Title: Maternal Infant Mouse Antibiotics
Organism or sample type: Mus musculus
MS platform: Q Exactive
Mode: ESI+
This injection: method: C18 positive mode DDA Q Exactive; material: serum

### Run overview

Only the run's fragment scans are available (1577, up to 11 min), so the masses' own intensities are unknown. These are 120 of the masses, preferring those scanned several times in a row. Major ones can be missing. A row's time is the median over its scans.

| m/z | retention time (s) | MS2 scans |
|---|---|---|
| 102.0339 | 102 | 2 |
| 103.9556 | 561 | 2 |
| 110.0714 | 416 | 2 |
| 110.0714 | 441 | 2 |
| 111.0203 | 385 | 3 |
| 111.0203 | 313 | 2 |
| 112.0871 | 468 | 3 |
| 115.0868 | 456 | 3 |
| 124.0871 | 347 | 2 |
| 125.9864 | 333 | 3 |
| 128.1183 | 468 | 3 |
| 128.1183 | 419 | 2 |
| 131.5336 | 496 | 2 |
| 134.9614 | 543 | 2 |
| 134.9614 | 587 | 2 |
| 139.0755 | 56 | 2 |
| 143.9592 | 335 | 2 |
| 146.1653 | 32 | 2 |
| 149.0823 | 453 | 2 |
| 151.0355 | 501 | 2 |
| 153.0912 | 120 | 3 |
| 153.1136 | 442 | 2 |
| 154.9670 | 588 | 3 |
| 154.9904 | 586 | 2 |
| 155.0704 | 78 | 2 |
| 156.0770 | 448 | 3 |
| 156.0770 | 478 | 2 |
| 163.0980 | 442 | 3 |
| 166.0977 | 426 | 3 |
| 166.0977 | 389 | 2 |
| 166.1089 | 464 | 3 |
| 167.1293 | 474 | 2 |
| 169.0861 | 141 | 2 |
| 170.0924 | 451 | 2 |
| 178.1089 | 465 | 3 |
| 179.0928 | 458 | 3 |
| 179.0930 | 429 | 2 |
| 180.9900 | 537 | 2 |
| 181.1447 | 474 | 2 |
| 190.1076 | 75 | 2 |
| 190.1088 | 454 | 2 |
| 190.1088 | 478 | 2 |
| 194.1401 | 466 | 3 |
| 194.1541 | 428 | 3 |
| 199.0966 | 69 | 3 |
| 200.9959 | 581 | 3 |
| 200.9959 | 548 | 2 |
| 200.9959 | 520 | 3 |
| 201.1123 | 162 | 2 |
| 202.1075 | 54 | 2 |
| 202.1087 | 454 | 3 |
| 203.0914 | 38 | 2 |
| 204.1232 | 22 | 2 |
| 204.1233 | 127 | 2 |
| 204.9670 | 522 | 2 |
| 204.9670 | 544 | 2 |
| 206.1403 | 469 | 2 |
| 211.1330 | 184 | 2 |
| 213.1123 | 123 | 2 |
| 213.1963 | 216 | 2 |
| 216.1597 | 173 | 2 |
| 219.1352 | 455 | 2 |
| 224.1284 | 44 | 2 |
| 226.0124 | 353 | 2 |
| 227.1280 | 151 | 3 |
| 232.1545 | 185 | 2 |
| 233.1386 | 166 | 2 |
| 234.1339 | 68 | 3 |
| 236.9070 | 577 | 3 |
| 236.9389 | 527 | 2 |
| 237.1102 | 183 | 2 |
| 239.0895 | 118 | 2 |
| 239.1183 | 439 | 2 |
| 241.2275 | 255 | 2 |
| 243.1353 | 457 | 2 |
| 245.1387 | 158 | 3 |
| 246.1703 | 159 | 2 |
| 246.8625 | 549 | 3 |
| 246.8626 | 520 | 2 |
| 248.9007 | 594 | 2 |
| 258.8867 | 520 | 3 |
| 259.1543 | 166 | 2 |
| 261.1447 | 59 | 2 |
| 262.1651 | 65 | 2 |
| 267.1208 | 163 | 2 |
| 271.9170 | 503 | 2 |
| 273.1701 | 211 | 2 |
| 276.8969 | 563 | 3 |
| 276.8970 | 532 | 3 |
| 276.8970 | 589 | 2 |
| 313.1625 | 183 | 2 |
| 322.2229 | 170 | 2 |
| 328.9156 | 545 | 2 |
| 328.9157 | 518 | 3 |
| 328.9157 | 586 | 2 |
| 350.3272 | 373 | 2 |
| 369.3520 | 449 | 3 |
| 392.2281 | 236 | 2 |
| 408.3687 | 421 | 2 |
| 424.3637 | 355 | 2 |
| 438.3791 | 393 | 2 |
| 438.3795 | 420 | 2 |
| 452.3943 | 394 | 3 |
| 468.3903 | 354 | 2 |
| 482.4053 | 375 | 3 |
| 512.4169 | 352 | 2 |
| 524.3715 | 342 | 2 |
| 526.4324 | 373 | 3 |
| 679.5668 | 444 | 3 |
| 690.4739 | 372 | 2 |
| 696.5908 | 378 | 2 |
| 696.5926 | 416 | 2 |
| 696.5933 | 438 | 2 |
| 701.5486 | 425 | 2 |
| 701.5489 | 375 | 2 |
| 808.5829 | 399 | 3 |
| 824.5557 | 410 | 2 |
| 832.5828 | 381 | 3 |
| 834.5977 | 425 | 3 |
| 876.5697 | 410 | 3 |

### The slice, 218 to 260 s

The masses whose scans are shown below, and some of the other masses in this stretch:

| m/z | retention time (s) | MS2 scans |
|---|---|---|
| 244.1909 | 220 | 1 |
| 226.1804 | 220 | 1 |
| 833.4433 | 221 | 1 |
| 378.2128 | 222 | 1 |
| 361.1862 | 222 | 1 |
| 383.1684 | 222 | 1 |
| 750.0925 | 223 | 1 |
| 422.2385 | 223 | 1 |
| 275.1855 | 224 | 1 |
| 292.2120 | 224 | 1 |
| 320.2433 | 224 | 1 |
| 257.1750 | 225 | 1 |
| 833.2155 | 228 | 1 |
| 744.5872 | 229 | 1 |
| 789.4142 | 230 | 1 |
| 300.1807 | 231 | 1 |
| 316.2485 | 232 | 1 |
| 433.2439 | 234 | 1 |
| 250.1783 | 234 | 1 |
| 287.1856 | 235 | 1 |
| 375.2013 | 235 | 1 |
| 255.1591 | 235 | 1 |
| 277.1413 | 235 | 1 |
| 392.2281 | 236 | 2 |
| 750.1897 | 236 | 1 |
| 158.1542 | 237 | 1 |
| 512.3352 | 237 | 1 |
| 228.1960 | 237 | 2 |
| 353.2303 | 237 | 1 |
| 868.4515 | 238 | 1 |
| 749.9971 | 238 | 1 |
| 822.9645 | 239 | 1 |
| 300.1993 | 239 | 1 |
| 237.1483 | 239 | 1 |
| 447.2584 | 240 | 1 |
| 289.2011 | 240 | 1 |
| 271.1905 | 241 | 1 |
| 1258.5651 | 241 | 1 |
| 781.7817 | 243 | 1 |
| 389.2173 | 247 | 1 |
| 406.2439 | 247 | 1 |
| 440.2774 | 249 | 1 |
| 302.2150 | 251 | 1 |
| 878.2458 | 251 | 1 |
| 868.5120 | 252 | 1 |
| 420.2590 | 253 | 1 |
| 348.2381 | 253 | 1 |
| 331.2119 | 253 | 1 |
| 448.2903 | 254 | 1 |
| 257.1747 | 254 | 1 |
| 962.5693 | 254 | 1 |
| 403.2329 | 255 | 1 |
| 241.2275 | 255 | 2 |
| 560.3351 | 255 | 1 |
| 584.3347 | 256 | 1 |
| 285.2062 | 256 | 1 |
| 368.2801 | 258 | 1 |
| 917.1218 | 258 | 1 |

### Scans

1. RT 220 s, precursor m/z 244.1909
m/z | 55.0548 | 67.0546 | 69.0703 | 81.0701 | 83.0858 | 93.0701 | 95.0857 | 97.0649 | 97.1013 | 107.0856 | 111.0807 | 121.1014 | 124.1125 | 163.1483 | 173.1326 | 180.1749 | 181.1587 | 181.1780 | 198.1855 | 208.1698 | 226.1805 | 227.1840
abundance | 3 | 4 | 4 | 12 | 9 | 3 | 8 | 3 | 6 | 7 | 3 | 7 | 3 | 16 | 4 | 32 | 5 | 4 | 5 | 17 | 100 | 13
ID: C13H26NO3+; most likely C13H25NO3 as [M+H]+. No structure assigned. Class: Fatty Acyls.
Chance of each structure for C13H25NO3 [M+H]+: 13-amino-13-oxotridecanoic acid, NC(=O)CCCCCCCCCCCC(=O)O (in silico): 21%; none of these: 79%
Annotated peaks: 226.1805: C13H24NO2+ (loss of H2O); 208.1698: C13H22NO+ (loss of 2 H2O); 198.1855: C12H24NO+ (loss of CH2O2); 181.1587: C12H21O+ (loss of CH5NO2); 180.1749: C12H22N+ (loss of CH2O2 + H2O); 173.1326: C13H17+; 163.1483: C12H19+; 121.1014: C9H13+; 107.0856: C8H11+; 97.1013: C7H13+; 95.0857: C7H11+; 83.0858: C6H11+; 81.0701: C6H9+; 69.0703: C5H9+; 67.0546: C5H7+

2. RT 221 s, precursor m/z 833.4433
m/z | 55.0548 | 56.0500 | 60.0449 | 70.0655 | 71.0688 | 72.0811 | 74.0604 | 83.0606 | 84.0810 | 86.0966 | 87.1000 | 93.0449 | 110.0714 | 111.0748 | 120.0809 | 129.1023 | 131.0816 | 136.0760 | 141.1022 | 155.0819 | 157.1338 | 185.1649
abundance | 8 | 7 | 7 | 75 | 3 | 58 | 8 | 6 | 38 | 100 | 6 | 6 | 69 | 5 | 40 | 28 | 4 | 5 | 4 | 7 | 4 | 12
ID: Low-mass fragments fit 155.0819 C7H11N2O2+, 136.0760 C8H10NO+, 129.1023 C6H13N2O+, 120.0809 C8H10N+, 110.0714 C5H8N3+, 93.0449 C5H5N2+, 86.0966 C5H12N+, 84.0810 C5H10N+, 83.0606 C4H7N2+, 74.0604 C3H8NO+, 72.0811 C4H10N+, 70.0655 C4H8N+, 60.0449 C2H6NO+, 56.0500 C3H6N+, 55.0548 C4H7+.

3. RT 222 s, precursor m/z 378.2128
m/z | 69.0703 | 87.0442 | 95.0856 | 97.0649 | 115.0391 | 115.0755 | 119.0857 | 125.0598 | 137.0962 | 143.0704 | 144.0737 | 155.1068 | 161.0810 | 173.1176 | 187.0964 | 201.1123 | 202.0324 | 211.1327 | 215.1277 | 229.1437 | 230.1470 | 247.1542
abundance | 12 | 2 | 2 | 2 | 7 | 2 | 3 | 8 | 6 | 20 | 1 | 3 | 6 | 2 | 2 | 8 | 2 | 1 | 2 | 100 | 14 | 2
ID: C17H32NO8+; most likely C17H28O8 as [M+NH4]+. No structure assigned. Class: Carboxylic acids and derivatives.
Chance of each structure for C17H28O8 [M+NH4]+: CC(C)(COC(=O)CCCCCC(=O)O)COC(=O)CCCC(=O)O (in silico): 15%; none of these: 85%
Annotated peaks: 229.1437: C12H21O4+; 201.1123: C10H17O4+; 161.0810: C7H13O4+; 143.0704: C7H11O3+; 137.0962: C9H13O+; 125.0598: C7H9O2+; 115.0391: C5H7O3+; 69.0703: C5H9+

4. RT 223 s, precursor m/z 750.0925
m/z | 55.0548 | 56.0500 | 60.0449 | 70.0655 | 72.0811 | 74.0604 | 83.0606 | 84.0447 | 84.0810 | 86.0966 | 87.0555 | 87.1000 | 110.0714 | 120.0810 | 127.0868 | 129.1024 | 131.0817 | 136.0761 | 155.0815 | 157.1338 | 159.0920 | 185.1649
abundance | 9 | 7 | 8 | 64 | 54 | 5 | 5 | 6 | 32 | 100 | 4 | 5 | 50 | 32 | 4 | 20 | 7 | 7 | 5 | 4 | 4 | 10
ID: Low-mass fragments fit 155.0815 C7H11N2O2+, 136.0761 C8H10NO+, 131.0817 C5H11N2O2+, 129.1024 C6H13N2O+, 120.0810 C8H10N+, 110.0714 C5H8N3+, 86.0966 C5H12N+, 84.0810 C5H10N+, 84.0447 C4H6NO+, 83.0606 C4H7N2+, 72.0811 C4H10N+, 70.0655 C4H8N+, 60.0449 C2H6NO+.

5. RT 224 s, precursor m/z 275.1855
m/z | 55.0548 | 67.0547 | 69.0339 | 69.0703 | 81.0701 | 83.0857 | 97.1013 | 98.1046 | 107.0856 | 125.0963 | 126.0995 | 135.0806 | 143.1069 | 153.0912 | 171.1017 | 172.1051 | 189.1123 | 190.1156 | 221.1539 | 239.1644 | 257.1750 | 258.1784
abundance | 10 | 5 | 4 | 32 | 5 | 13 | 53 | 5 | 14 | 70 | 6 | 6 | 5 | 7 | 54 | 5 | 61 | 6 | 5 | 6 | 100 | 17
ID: C14H27O5+; most likely C14H26O5 as [M+H]+. No structure assigned. Class: Hydroxy acids and derivatives.
Annotated peaks: 257.1750: C14H25O4+ (loss of H2O); 239.1644: C14H23O3+ (loss of 2 H2O); 221.1539: C14H21O2+ (loss of 3 H2O); 189.1123: C9H17O4+ (loss of C5H10O); 171.1017: C9H15O3+; 143.1069: C8H15O2+; 135.0806: C9H11O+; 125.0963: C8H13O+; 107.0856: C8H11+; 97.1013: C7H13+; 83.0857: C6H11+; 81.0701: C6H9+; 69.0703: C5H9+; 69.0339: C4H5O+; 67.0547: C5H7+; 55.0548: C4H7+

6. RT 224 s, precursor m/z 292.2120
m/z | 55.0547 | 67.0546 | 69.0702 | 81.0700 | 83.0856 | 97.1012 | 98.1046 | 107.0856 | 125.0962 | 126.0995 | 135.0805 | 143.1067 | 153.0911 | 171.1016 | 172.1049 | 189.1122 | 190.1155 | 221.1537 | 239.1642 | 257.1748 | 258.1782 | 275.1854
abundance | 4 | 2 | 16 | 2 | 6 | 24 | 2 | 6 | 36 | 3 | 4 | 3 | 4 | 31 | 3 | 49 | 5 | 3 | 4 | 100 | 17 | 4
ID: Comes out with scan 5, and the two masses fit one molecule, C14H26O5, as [M+H]+ there and [M+NH4]+ here. [M+NH4]+ of C14H26O5; best candidate, uncertain: neopentyl glycol azelate, CC(C)(CO)COC(=O)CCCCCCCC(=O)O. Class: Hydroxy acids and derivatives.
Chance of each structure for C14H26O5 [M+NH4]+: neopentyl glycol azelate, CC(C)(CO)COC(=O)CCCCCCCC(=O)O: 54%; 9-(5-hydroxypentoxy)-9-oxononanoic acid, O=C(O)CCCCCCCC(=O)OCCCCCO: 4%; none of these: 42%
Annotated peaks: 257.1748: C14H25O4+ (loss of H2O + NH3); 189.1122: C9H17O4+; 125.0962: C8H13O+; 107.0856: C8H11+; 97.1012: C7H13+; 83.0856: C6H11+; 69.0702: C5H9+

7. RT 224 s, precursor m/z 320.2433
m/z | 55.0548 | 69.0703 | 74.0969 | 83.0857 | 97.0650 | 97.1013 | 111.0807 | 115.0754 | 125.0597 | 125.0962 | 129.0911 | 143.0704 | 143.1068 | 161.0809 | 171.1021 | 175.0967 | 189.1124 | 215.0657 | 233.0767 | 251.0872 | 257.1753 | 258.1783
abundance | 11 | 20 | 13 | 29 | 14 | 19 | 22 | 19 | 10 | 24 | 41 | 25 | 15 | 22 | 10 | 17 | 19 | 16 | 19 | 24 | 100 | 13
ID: C16H34NO5+; most likely C16H30O5 as [M+NH4]+. No structure assigned.
Chance of each structure for C16H30O5 [M+NH4]+: Gemcabene, CC(C)(CCCCOCCCCC(C)(C)C(=O)O)C(=O)O: 14%; O=C(O)CCCCCCCC(=O)OCCCCCCCO (in silico): 7%; none of these: 79%
Annotated peaks: 257.1753: C14H25O4+; 189.1124: C9H17O4+; 175.0967: C8H15O4+; 171.1021: C9H15O3+; 161.0809: C7H13O4+; 143.1068: C8H15O2+; 143.0704: C7H11O3+; 129.0911: C7H13O2+; 125.0962: C8H13O+; 125.0597: C7H9O2+; 115.0754: C6H11O2+; 111.0807: C7H11O+; 97.1013: C7H13+; 97.0650: C6H9O+; 83.0857: C6H11+; 69.0703: C5H9+; 55.0548: C4H7+

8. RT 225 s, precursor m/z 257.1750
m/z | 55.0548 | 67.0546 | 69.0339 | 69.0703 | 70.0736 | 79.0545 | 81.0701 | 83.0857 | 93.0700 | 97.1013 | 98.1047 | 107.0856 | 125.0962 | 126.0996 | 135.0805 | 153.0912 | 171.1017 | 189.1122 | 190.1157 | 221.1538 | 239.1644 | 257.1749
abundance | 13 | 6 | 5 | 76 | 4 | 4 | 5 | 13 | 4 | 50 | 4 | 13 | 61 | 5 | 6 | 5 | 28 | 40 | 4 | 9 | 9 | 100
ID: Appears at about the same time as scan 6, and together they fit one molecule, C14H26O5, as [M+NH4]+ there and [M+H-H2O]+ here. That would make the ion C14H25O4+.
Annotated peaks: 257.1749: C14H25O4+ precursor; 239.1644: C14H23O3+ (loss of H2O); 221.1538: C14H21O2+ (loss of 2 H2O); 189.1122: C9H17O4+ (loss of C5H8); 171.1017: C9H15O3+ (loss of C5H10O); 153.0912: C9H13O2+; 135.0805: C9H11O+; 125.0962: C8H13O+; 107.0856: C8H11+; 97.1013: C7H13+; 93.0700: C7H9+; 83.0857: C6H11+; 81.0701: C6H9+; 79.0545: C6H7+; 69.0703: C5H9+; 69.0339: C4H5O+; 67.0546: C5H7+; 55.0548: C4H7+

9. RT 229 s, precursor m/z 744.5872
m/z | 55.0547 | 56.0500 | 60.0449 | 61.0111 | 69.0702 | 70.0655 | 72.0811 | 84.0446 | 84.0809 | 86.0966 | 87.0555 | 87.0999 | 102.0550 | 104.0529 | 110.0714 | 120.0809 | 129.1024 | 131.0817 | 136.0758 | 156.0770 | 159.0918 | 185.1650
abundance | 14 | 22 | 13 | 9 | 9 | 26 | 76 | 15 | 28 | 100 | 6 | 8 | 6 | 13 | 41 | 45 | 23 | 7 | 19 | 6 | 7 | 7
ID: Low-mass fragments fit 159.0918 C10H11N2+, 156.0770 C6H10N3O2+, 136.0758 C8H10NO+, 131.0817 C5H11N2O2+, 129.1024 C6H13N2O+, 120.0809 C8H10N+, 110.0714 C5H8N3+, 102.0550 C4H8NO2+, 87.0555 C3H7N2O+, 86.0966 C5H12N+, 84.0809 C5H10N+, 84.0446 C4H6NO+, 72.0811 C4H10N+, 70.0655 C4H8N+, 69.0702 C5H9+, 60.0449 C2H6NO+, 56.0500 C3H6N+, 55.0547 C4H7+.

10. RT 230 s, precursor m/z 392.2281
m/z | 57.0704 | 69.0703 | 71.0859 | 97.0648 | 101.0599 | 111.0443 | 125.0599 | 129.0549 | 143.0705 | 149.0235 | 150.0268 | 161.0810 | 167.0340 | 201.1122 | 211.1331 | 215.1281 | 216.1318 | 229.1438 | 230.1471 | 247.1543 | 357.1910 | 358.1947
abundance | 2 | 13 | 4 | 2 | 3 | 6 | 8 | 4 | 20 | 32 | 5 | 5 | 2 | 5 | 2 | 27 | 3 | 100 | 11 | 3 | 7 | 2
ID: C18H34NO8+; most likely C18H30O8 as [M+NH4]+. No structure assigned. Class: Carboxylic acids and derivatives.
Chance of each structure for C18H30O8 [M+NH4]+: CC(C)(COC(=O)CCCCCC(=O)O)COC(=O)CCCCC(=O)O (in silico): 17%; CC(CCOC(=O)CCCCC(=O)O)CCOC(=O)CCCCC(=O)O: 3%; none of these: 80%
Annotated peaks: 357.1910: C18H29O7+ (loss of H2O + NH3); 229.1438: C12H21O4+; 215.1281: C11H19O4+; 201.1122: C10H17O4+; 161.0810: C7H13O4+; 149.0235: C8H5O3+; 143.0705: C7H11O3+; 125.0599: C7H9O2+; 111.0443: C6H7O2+; 69.0703: C5H9+

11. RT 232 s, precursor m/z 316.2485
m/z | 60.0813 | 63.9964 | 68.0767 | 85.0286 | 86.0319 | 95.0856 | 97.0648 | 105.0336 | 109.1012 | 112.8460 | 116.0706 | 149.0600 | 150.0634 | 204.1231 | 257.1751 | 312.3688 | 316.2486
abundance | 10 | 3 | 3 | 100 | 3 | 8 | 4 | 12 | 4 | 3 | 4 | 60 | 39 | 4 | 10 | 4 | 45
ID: acylcarnitine; CAR 10:0; C17H33NO4; [M+H]+.
Annotated peaks: 316.2486: C17H34NO4+ precursor; 257.1751: C14H25O4+ (loss of C3H9N); 149.0600: C9H9O2+; 105.0336: C7H5O+; 95.0856: C7H11+; 85.0286: C4H5O2+; 60.0813: C3H10N+

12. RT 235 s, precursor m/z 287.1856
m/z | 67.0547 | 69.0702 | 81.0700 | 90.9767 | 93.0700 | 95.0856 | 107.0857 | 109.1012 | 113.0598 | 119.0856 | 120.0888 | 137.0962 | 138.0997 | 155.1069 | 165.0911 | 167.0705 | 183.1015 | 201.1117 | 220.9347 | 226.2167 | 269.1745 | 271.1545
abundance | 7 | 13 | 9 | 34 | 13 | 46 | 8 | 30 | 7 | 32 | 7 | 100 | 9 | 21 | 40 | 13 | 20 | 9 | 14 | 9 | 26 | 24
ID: C15H27O5+; most likely C15H26O5 as [M+H]+. No structure assigned.
Annotated peaks: 271.1545: C14H23O5+ (loss of CH4); 269.1745: C15H25O4+ (loss of H2O); 201.1117: C10H17O4+ (loss of C5H10O); 183.1015: C10H15O3+; 155.1069: C9H15O2+; 137.0962: C9H13O+; 119.0856: C9H11+; 113.0598: C6H9O2+; 109.1012: C8H13+; 107.0857: C8H11+; 95.0856: C7H11+; 93.0700: C7H9+; 81.0700: C6H9+; 69.0702: C5H9+; 67.0547: C5H7+

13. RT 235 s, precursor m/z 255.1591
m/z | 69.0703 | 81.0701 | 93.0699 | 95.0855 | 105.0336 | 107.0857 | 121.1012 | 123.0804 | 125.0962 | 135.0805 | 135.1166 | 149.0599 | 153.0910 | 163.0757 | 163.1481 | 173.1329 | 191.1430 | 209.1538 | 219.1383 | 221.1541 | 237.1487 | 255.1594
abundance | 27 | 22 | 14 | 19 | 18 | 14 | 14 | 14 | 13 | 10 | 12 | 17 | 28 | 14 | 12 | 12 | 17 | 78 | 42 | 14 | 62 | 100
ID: C14H23O4+; most likely C14H22O4 as [M+H]+. No structure assigned.
Chance of each structure for C14H22O4 [M+H]+: 4-methyl-2-octyl-5-oxo-2H-furan-3-carboxylic acid, CCCCCCCCC1OC(=O)C(C)=C1C(=O)O: 19%; none of these: 81%
Annotated peaks: 255.1594: C14H23O4+ precursor; 237.1487: C14H21O3+ (loss of H2O); 219.1383: C14H19O2+ (loss of 2 H2O); 209.1538: C13H21O2+ (loss of CH2O2); 191.1430: C13H19O+ (loss of CH2O2 + H2O); 173.1329: C13H17+; 163.1481: C12H19+ (loss of C2H4O4); 153.0910: C9H13O2+; 135.1166: C10H15+; 135.0805: C9H11O+; 125.0962: C8H13O+; 123.0804: C8H11O+; 121.1012: C9H13+; 107.0857: C8H11+; 105.0336: C7H5O+; 95.0855: C7H11+; 93.0699: C7H9+; 81.0701: C6H9+; 69.0703: C5H9+

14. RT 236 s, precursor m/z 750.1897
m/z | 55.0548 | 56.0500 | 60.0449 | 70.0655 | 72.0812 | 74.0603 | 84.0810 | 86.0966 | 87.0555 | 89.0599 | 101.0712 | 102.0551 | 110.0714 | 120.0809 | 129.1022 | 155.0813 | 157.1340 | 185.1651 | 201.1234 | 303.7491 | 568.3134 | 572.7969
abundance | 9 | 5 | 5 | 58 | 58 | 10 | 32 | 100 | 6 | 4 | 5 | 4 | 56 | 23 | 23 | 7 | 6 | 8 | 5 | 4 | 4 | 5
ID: Low-mass fragments fit 157.1340 C8H17N2O+, 155.0813 C7H11N2O2+, 129.1022 C6H13N2O+, 120.0809 C8H10N+, 110.0714 C5H8N3+, 87.0555 C3H7N2O+, 86.0966 C5H12N+, 84.0810 C5H10N+, 74.0603 C3H8NO+, 72.0812 C4H10N+, 70.0655 C4H8N+, 56.0500 C3H6N+.

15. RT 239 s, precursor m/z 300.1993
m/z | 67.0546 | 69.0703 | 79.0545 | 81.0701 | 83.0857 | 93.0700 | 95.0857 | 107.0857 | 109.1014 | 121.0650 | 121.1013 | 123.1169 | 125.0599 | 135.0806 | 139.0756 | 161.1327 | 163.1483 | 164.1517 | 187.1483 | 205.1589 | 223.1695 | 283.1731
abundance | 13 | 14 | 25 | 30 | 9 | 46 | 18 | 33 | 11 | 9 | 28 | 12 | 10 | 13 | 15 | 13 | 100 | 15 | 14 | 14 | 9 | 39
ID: The ion is C16H30NO2S+.
Annotated peaks: 283.1731: C16H27O2S+ (loss of NH3); 223.1695: C14H23O2+ (loss of C2H7NS); 205.1589: C14H21O+; 187.1483: C14H19+; 163.1483: C12H19+; 161.1327: C12H17+; 139.0756: C8H11O2+; 135.0806: C9H11O+; 125.0599: C7H9O2+; 123.1169: C9H15+; 121.1013: C9H13+; 121.0650: C8H9O+; 109.1014: C8H13+; 107.0857: C8H11+; 95.0857: C7H11+; 93.0700: C7H9+; 83.0857: C6H11+; 81.0701: C6H9+; 79.0545: C6H7+; 69.0703: C5H9+; 67.0546: C5H7+

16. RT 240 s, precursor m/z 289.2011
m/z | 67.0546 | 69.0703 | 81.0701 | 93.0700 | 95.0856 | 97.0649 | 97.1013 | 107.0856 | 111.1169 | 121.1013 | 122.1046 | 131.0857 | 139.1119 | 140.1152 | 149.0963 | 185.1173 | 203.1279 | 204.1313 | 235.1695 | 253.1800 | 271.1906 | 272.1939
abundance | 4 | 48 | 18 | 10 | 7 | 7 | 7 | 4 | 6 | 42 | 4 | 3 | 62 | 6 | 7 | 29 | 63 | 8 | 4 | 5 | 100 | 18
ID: [M+H]+ of C15H28O5; best candidate, uncertain: neopentyl glycol sebacate, CC(C)(CO)COC(=O)CCCCCCCCC(=O)O.
Chance of each structure for C15H28O5 [M+H]+: neopentyl glycol sebacate, CC(C)(CO)COC(=O)CCCCCCCCC(=O)O: 51%; 10-(5-hydroxypentoxy)-10-oxodecanoic acid, O=C(O)CCCCCCCCC(=O)OCCCCCO: 4%; 10-(4-hydroxypentoxy)-10-oxodecanoic acid, CC(O)CCCOC(=O)CCCCCCCCC(=O)O: 4%; none of these: 41%
Annotated peaks: 271.1906: C15H27O4+ (loss of H2O); 253.1800: C15H25O3+ (loss of 2 H2O); 235.1695: C15H23O2+ (loss of 3 H2O); 203.1279: C10H19O4+ (loss of C5H10O); 185.1173: C10H17O3+; 149.0963: C10H13O+; 139.1119: C9H15O+; 121.1013: C9H13+; 111.1169: C8H15+; 107.0856: C8H11+; 97.1013: C7H13+; 97.0649: C6H9O+; 95.0856: C7H11+; 93.0700: C7H9+; 81.0701: C6H9+; 69.0703: C5H9+; 67.0546: C5H7+

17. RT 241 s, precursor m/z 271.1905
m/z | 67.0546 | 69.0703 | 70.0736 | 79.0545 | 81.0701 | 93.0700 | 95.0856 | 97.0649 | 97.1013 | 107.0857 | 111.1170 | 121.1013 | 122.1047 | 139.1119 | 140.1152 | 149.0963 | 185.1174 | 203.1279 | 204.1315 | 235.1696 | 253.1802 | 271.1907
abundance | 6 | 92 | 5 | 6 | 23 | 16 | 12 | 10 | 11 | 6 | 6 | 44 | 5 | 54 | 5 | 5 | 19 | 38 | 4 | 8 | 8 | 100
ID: Comes out with scan 16, and together they fit one molecule, C15H28O5, as [M+H]+ there and [M+H-H2O]+ here. So this ion is probably C15H27O4+.
Annotated peaks: 271.1907: C15H27O4+ precursor; 253.1802: C15H25O3+ (loss of H2O); 235.1696: C15H23O2+ (loss of 2 H2O); 203.1279: C10H19O4+ (loss of C5H8); 185.1174: C10H17O3+ (loss of C5H10O); 149.0963: C10H13O+; 139.1119: C9H15O+; 121.1013: C9H13+; 111.1170: C8H15+; 107.0857: C8H11+; 97.1013: C7H13+; 97.0649: C6H9O+; 95.0856: C7H11+; 93.0700: C7H9+; 81.0701: C6H9+; 79.0545: C6H7+; 69.0703: C5H9+; 67.0546: C5H7+

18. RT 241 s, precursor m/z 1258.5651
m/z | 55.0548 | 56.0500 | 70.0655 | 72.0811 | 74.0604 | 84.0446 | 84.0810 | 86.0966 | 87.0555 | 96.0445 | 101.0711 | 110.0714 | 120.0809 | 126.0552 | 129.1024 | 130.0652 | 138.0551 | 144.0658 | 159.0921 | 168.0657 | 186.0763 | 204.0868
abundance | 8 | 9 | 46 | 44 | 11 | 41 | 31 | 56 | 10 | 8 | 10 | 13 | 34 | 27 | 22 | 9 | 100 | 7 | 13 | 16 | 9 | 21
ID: Low-mass fragments fit 168.0657 C8H10NO3+, 159.0921 C10H11N2+, 144.0658 C6H10NO3+, 138.0551 C7H8NO2+, 130.0652 C9H8N+, 129.1024 C6H13N2O+, 126.0552 C6H8NO2+, 120.0809 C8H10N+, 110.0714 C5H8N3+, 101.0711 C4H9N2O+, 96.0445 C5H6NO+, 87.0555 C3H7N2O+, 86.0966 C5H12N+, 84.0810 C5H10N+, 84.0446 C4H6NO+, 74.0604 C3H8NO+, 72.0811 C4H10N+, 70.0655 C4H8N+, 55.0548 C4H7+.

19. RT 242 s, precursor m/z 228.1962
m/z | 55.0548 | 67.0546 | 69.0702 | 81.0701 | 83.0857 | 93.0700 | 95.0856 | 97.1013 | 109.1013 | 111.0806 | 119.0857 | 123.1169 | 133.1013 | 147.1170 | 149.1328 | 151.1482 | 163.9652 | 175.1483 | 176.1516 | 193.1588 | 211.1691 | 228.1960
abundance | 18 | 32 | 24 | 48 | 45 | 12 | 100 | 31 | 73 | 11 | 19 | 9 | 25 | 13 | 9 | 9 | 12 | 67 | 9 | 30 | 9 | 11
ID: The ion is C13H26NO2+. Class: Fatty Acyls.
Annotated peaks: 228.1960: C13H26NO2+ precursor; 211.1691: C13H23O2+ (loss of NH3); 193.1588: C13H21O+ (loss of H2O + NH3); 175.1483: C13H19+ (loss of 2 H2O + NH3); 151.1482: C11H19+ (loss of C2H7NO2); 149.1328: C11H17+; 147.1170: C11H15+; 133.1013: C10H13+; 123.1169: C9H15+; 119.0857: C9H11+; 111.0806: C7H11O+; 109.1013: C8H13+; 97.1013: C7H13+; 95.0856: C7H11+; 93.0700: C7H9+; 83.0857: C6H11+; 81.0701: C6H9+; 69.0702: C5H9+; 67.0546: C5H7+; 55.0548: C4H7+

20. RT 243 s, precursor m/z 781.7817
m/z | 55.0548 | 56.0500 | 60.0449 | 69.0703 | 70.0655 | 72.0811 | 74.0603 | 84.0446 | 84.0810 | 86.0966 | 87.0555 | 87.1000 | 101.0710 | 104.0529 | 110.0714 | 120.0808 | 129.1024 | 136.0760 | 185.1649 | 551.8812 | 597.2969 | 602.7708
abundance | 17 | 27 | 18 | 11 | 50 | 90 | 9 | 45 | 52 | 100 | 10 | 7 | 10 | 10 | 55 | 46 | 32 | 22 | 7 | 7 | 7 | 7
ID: Low-mass fragments fit 136.0760 C8H10NO+, 129.1024 C6H13N2O+, 120.0808 C8H10N+, 110.0714 C5H8N3+, 101.0710 C4H9N2O+, 87.0555 C3H7N2O+, 86.0966 C5H12N+, 84.0810 C5H10N+, 84.0446 C4H6NO+, 74.0603 C3H8NO+, 72.0811 C4H10N+, 70.0655 C4H8N+, 69.0703 C5H9+, 60.0449 C2H6NO+, 56.0500 C3H6N+.

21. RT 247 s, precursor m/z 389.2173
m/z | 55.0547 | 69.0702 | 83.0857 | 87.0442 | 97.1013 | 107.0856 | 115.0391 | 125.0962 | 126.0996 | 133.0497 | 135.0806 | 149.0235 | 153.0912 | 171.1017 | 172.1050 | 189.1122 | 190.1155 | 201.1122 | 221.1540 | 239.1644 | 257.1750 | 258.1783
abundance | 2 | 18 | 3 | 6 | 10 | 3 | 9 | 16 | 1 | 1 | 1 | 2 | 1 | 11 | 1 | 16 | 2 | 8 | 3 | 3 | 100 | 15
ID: C19H33O8+; most likely C19H32O8 as [M+H]+. No structure assigned. Class: Fatty Acyls.
Chance of each structure for C19H32O8 [M+H]+: CC(C)(COC(=O)CCCCCCCC(=O)O)COC(=O)CCCC(=O)O (in silico): 17%; none of these: 83%
Annotated peaks: 257.1750: C14H25O4+; 201.1122: C10H17O4+; 189.1122: C9H17O4+; 171.1017: C9H15O3+; 125.0962: C8H13O+; 115.0391: C5H7O3+; 97.1013: C7H13+; 87.0442: C4H7O2+; 69.0702: C5H9+

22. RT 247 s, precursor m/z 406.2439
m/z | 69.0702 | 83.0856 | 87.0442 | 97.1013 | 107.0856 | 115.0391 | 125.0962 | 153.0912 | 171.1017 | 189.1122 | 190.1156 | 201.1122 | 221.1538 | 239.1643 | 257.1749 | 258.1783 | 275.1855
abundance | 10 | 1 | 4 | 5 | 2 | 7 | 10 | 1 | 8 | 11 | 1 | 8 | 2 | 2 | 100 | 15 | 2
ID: Appears at about the same time as scan 21, and the two masses fit one molecule, C19H32O8, as [M+H]+ there and [M+NH4]+ here. That would make the ion C19H36NO8+.
Chance of each structure for C19H32O8 [M+NH4]+: CC(C)(COC(=O)CCCCCCCC(=O)O)COC(=O)CCCC(=O)O (in silico): 18%; none of these: 82%
Annotated peaks: 257.1749: C14H25O4+; 201.1122: C10H17O4+; 189.1122: C9H17O4+; 171.1017: C9H15O3+; 125.0962: C8H13O+; 115.0391: C5H7O3+; 97.1013: C7H13+; 69.0702: C5H9+

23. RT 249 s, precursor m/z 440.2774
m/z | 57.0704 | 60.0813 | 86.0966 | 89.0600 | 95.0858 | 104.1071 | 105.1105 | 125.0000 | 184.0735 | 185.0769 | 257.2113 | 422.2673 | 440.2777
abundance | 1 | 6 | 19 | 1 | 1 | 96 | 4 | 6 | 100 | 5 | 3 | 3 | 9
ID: Level 3: LPC 12:0 | C20H42NO7P | [M+H]+. Branching and the place of the chain on the backbone are not determined.
Annotated peaks: 440.2777: C20H43NO7P+ precursor; 184.0735: C5H15NO4P+; 125.0000: C2H6O4P+; 104.1071: C5H14NO+; 86.0966: C5H12N+; 60.0813: C3H10N+

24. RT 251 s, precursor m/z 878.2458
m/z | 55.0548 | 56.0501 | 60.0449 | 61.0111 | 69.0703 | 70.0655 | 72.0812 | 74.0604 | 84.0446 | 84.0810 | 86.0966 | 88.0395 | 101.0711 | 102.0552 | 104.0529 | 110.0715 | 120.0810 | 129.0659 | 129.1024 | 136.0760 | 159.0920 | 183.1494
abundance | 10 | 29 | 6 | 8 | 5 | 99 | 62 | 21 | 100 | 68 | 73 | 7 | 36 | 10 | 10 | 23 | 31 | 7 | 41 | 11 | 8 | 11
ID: Low-mass fragments fit 159.0920 C10H11N2+, 136.0760 C8H10NO+, 129.1024 C6H13N2O+, 129.0659 C5H9N2O2+, 120.0810 C8H10N+, 110.0715 C5H8N3+, 102.0552 C4H8NO2+, 101.0711 C4H9N2O+, 88.0395 C3H6NO2+, 86.0966 C5H12N+, 84.0810 C5H10N+, 84.0446 C4H6NO+, 74.0604 C3H8NO+, 72.0812 C4H10N+, 70.0655 C4H8N+, 60.0449 C2H6NO+.

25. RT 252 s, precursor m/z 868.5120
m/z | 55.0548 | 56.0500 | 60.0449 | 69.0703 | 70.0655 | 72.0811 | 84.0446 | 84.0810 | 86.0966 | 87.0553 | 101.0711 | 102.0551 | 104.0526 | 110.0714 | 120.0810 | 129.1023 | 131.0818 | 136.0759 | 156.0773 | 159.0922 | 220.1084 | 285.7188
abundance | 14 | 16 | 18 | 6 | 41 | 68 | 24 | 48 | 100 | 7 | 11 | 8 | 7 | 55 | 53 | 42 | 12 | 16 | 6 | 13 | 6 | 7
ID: Low-mass fragments fit 159.0922 C10H11N2+, 156.0773 C6H10N3O2+, 136.0759 C8H10NO+, 131.0818 C5H11N2O2+, 129.1023 C6H13N2O+, 120.0810 C8H10N+, 110.0714 C5H8N3+, 102.0551 C4H8NO2+, 101.0711 C4H9N2O+, 87.0553 C3H7N2O+, 86.0966 C5H12N+, 84.0810 C5H10N+, 84.0446 C4H6NO+, 72.0811 C4H10N+, 70.0655 C4H8N+, 69.0703 C5H9+, 60.0449 C2H6NO+, 56.0500 C3H6N+, 55.0548 C4H7+.

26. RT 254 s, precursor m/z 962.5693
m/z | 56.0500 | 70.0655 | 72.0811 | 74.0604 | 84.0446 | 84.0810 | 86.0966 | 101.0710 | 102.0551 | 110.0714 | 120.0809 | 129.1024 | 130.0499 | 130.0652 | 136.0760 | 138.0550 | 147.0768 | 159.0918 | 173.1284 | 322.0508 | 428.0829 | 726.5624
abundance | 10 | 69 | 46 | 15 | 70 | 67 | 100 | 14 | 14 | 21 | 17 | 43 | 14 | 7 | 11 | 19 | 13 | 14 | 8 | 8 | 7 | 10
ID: Low-mass fragments fit 173.1284 C8H17N2O2+, 159.0918 C10H11N2+, 147.0768 C5H11N2O3+, 138.0550 C7H8NO2+, 136.0760 C8H10NO+, 130.0652 C9H8N+, 130.0499 C5H8NO3+, 129.1024 C6H13N2O+, 120.0809 C8H10N+, 110.0714 C5H8N3+, 102.0551 C4H8NO2+, 101.0710 C4H9N2O+, 86.0966 C5H12N+, 84.0810 C5H10N+, 84.0446 C4H6NO+, 74.0604 C3H8NO+, 72.0811 C4H10N+, 70.0655 C4H8N+, 56.0500 C3H6N+.

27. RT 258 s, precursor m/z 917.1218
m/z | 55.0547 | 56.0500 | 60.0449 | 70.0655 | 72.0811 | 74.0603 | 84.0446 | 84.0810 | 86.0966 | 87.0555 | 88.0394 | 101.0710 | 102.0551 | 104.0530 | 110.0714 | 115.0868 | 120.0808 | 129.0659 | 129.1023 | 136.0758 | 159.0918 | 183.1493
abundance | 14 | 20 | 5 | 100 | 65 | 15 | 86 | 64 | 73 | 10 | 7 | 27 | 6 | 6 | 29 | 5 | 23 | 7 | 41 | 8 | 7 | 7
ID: Low-mass fragments fit 159.0918 C10H11N2+, 136.0758 C8H10NO+, 129.1023 C6H13N2O+, 129.0659 C5H9N2O2+, 120.0808 C8H10N+, 110.0714 C5H8N3+, 102.0551 C4H8NO2+, 101.0710 C4H9N2O+, 88.0394 C3H6NO2+, 87.0555 C3H7N2O+, 86.0966 C5H12N+, 84.0810 C5H10N+, 84.0446 C4H6NO+, 74.0603 C3H8NO+, 72.0811 C4H10N+, 70.0655 C4H8N+, 56.0500 C3H6N+, 55.0547 C4H7+.

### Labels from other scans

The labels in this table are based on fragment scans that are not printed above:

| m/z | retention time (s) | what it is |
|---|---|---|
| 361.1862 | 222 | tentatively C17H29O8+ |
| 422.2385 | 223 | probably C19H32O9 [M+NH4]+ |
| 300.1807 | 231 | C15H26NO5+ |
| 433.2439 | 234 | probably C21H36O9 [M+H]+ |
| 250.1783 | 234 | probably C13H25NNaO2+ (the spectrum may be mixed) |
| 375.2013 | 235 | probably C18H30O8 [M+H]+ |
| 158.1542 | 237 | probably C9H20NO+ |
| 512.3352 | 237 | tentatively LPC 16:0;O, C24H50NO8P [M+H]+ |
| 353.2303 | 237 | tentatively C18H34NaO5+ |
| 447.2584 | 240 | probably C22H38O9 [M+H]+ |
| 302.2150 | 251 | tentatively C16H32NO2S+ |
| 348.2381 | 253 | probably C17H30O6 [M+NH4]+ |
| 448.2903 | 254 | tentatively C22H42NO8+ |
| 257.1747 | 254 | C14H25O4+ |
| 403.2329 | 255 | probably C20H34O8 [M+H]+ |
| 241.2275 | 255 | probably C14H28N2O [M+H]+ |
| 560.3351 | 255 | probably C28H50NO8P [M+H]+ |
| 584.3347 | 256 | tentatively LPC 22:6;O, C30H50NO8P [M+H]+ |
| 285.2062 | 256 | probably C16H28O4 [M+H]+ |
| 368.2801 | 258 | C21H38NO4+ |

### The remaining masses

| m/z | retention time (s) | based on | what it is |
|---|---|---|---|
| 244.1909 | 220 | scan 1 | probably C13H25NO3 [M+H]+ |
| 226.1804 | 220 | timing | probably [M+H-H2O]+ of the molecule that gives 244.1909 (C13H25NO3) |
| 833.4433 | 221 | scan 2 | unlabelled |
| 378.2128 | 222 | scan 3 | probably C17H28O8 [M+NH4]+ |
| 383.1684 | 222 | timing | probably [M+Na]+ of the molecule that gives 378.2128 (C17H28O8) |
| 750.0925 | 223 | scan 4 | unlabelled |
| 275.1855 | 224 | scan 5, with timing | probably [M+H]+ of the molecule that gives 292.2120 (tentatively neopentyl glycol azelate), usually a lab contaminant |
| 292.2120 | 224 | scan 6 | tentatively neopentyl glycol azelate, C14H26O5 [M+NH4]+, usually a lab contaminant |
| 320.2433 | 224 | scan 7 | probably C16H30O5 [M+NH4]+ |
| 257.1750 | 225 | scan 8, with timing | probably [M+H-H2O]+ of the molecule that gives 292.2120 (tentatively neopentyl glycol azelate), usually a lab contaminant |
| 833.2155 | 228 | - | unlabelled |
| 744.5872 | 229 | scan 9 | unlabelled |
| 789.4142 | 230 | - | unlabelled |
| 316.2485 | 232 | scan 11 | CAR 10:0, C17H33NO4 [M+H]+ |
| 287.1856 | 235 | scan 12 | probably C15H26O5 [M+H]+ |
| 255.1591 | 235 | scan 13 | probably C14H22O4 [M+H]+ |
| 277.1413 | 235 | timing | probably [M+Na]+ of the molecule that gives 255.1591 (C14H22O4) |
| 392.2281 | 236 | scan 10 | probably C18H30O8 [M+NH4]+ |
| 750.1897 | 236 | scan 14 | unlabelled |
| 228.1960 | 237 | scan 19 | C13H26NO2+ |
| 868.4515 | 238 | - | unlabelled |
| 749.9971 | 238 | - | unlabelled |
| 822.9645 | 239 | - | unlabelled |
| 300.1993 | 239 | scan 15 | C16H30NO2S+ |
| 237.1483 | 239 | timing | probably [M+H-H2O]+ of the molecule that gives 255.1591 (C14H22O4) |
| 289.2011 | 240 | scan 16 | tentatively neopentyl glycol sebacate, C15H28O5 [M+H]+, usually a lab contaminant |
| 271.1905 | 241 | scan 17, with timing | probably [M+H-H2O]+ of the molecule that gives 289.2011 (tentatively neopentyl glycol sebacate), usually a lab contaminant |
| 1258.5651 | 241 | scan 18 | unlabelled |
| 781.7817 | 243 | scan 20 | unlabelled |
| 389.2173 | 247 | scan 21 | probably C19H32O8 [M+H]+ |
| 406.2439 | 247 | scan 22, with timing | probably [M+NH4]+ of the molecule that gives 389.2173 (C19H32O8) |
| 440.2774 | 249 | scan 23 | LPC 12:0, C20H42NO7P [M+H]+ |
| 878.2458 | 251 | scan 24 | unlabelled |
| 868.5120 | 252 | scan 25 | unlabelled |
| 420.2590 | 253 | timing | probably [M+NH4]+ of the molecule that gives 403.2329 (C20H34O8) |
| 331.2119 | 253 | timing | probably [M+H]+ of the molecule that gives 348.2381 (C17H30O6) |
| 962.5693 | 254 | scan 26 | unlabelled |
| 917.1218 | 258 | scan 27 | unlabelled |

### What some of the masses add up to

- At 220 s, 2 masses probably come from one molecule, C13H25NO3: 244.1909 [M+H]+ and 226.1804 [M+H-H2O]+.
- At 222 s, 2 masses probably come from one molecule, C17H28O8: 378.2128 [M+NH4]+ and 383.1684 [M+Na]+.
- At 224 s, 3 masses probably come from one molecule, tentatively neopentyl glycol azelate (C14H26O5), usually a lab contaminant: 292.2120 [M+NH4]+, 275.1855 [M+H]+ and 257.1750 [M+H-H2O]+.
- At 235 s, 3 masses probably come from one molecule, C14H22O4: 255.1591 [M+H]+, 277.1413 [M+Na]+ and 237.1483 [M+H-H2O]+.
- At 240 s, 2 masses probably come from one molecule, tentatively neopentyl glycol sebacate (C15H28O5), usually a lab contaminant: 289.2011 [M+H]+ and 271.1905 [M+H-H2O]+.
- At 247 s, 2 masses probably come from one molecule, C19H32O8: 389.2173 [M+H]+ and 406.2439 [M+NH4]+.
- At 253 s, 2 masses probably come from one molecule, C17H30O6: 348.2381 [M+NH4]+ and 331.2119 [M+H]+.
- At 255 s, 2 masses probably come from one molecule, C20H34O8: 403.2329 [M+H]+ and 420.2590 [M+NH4]+.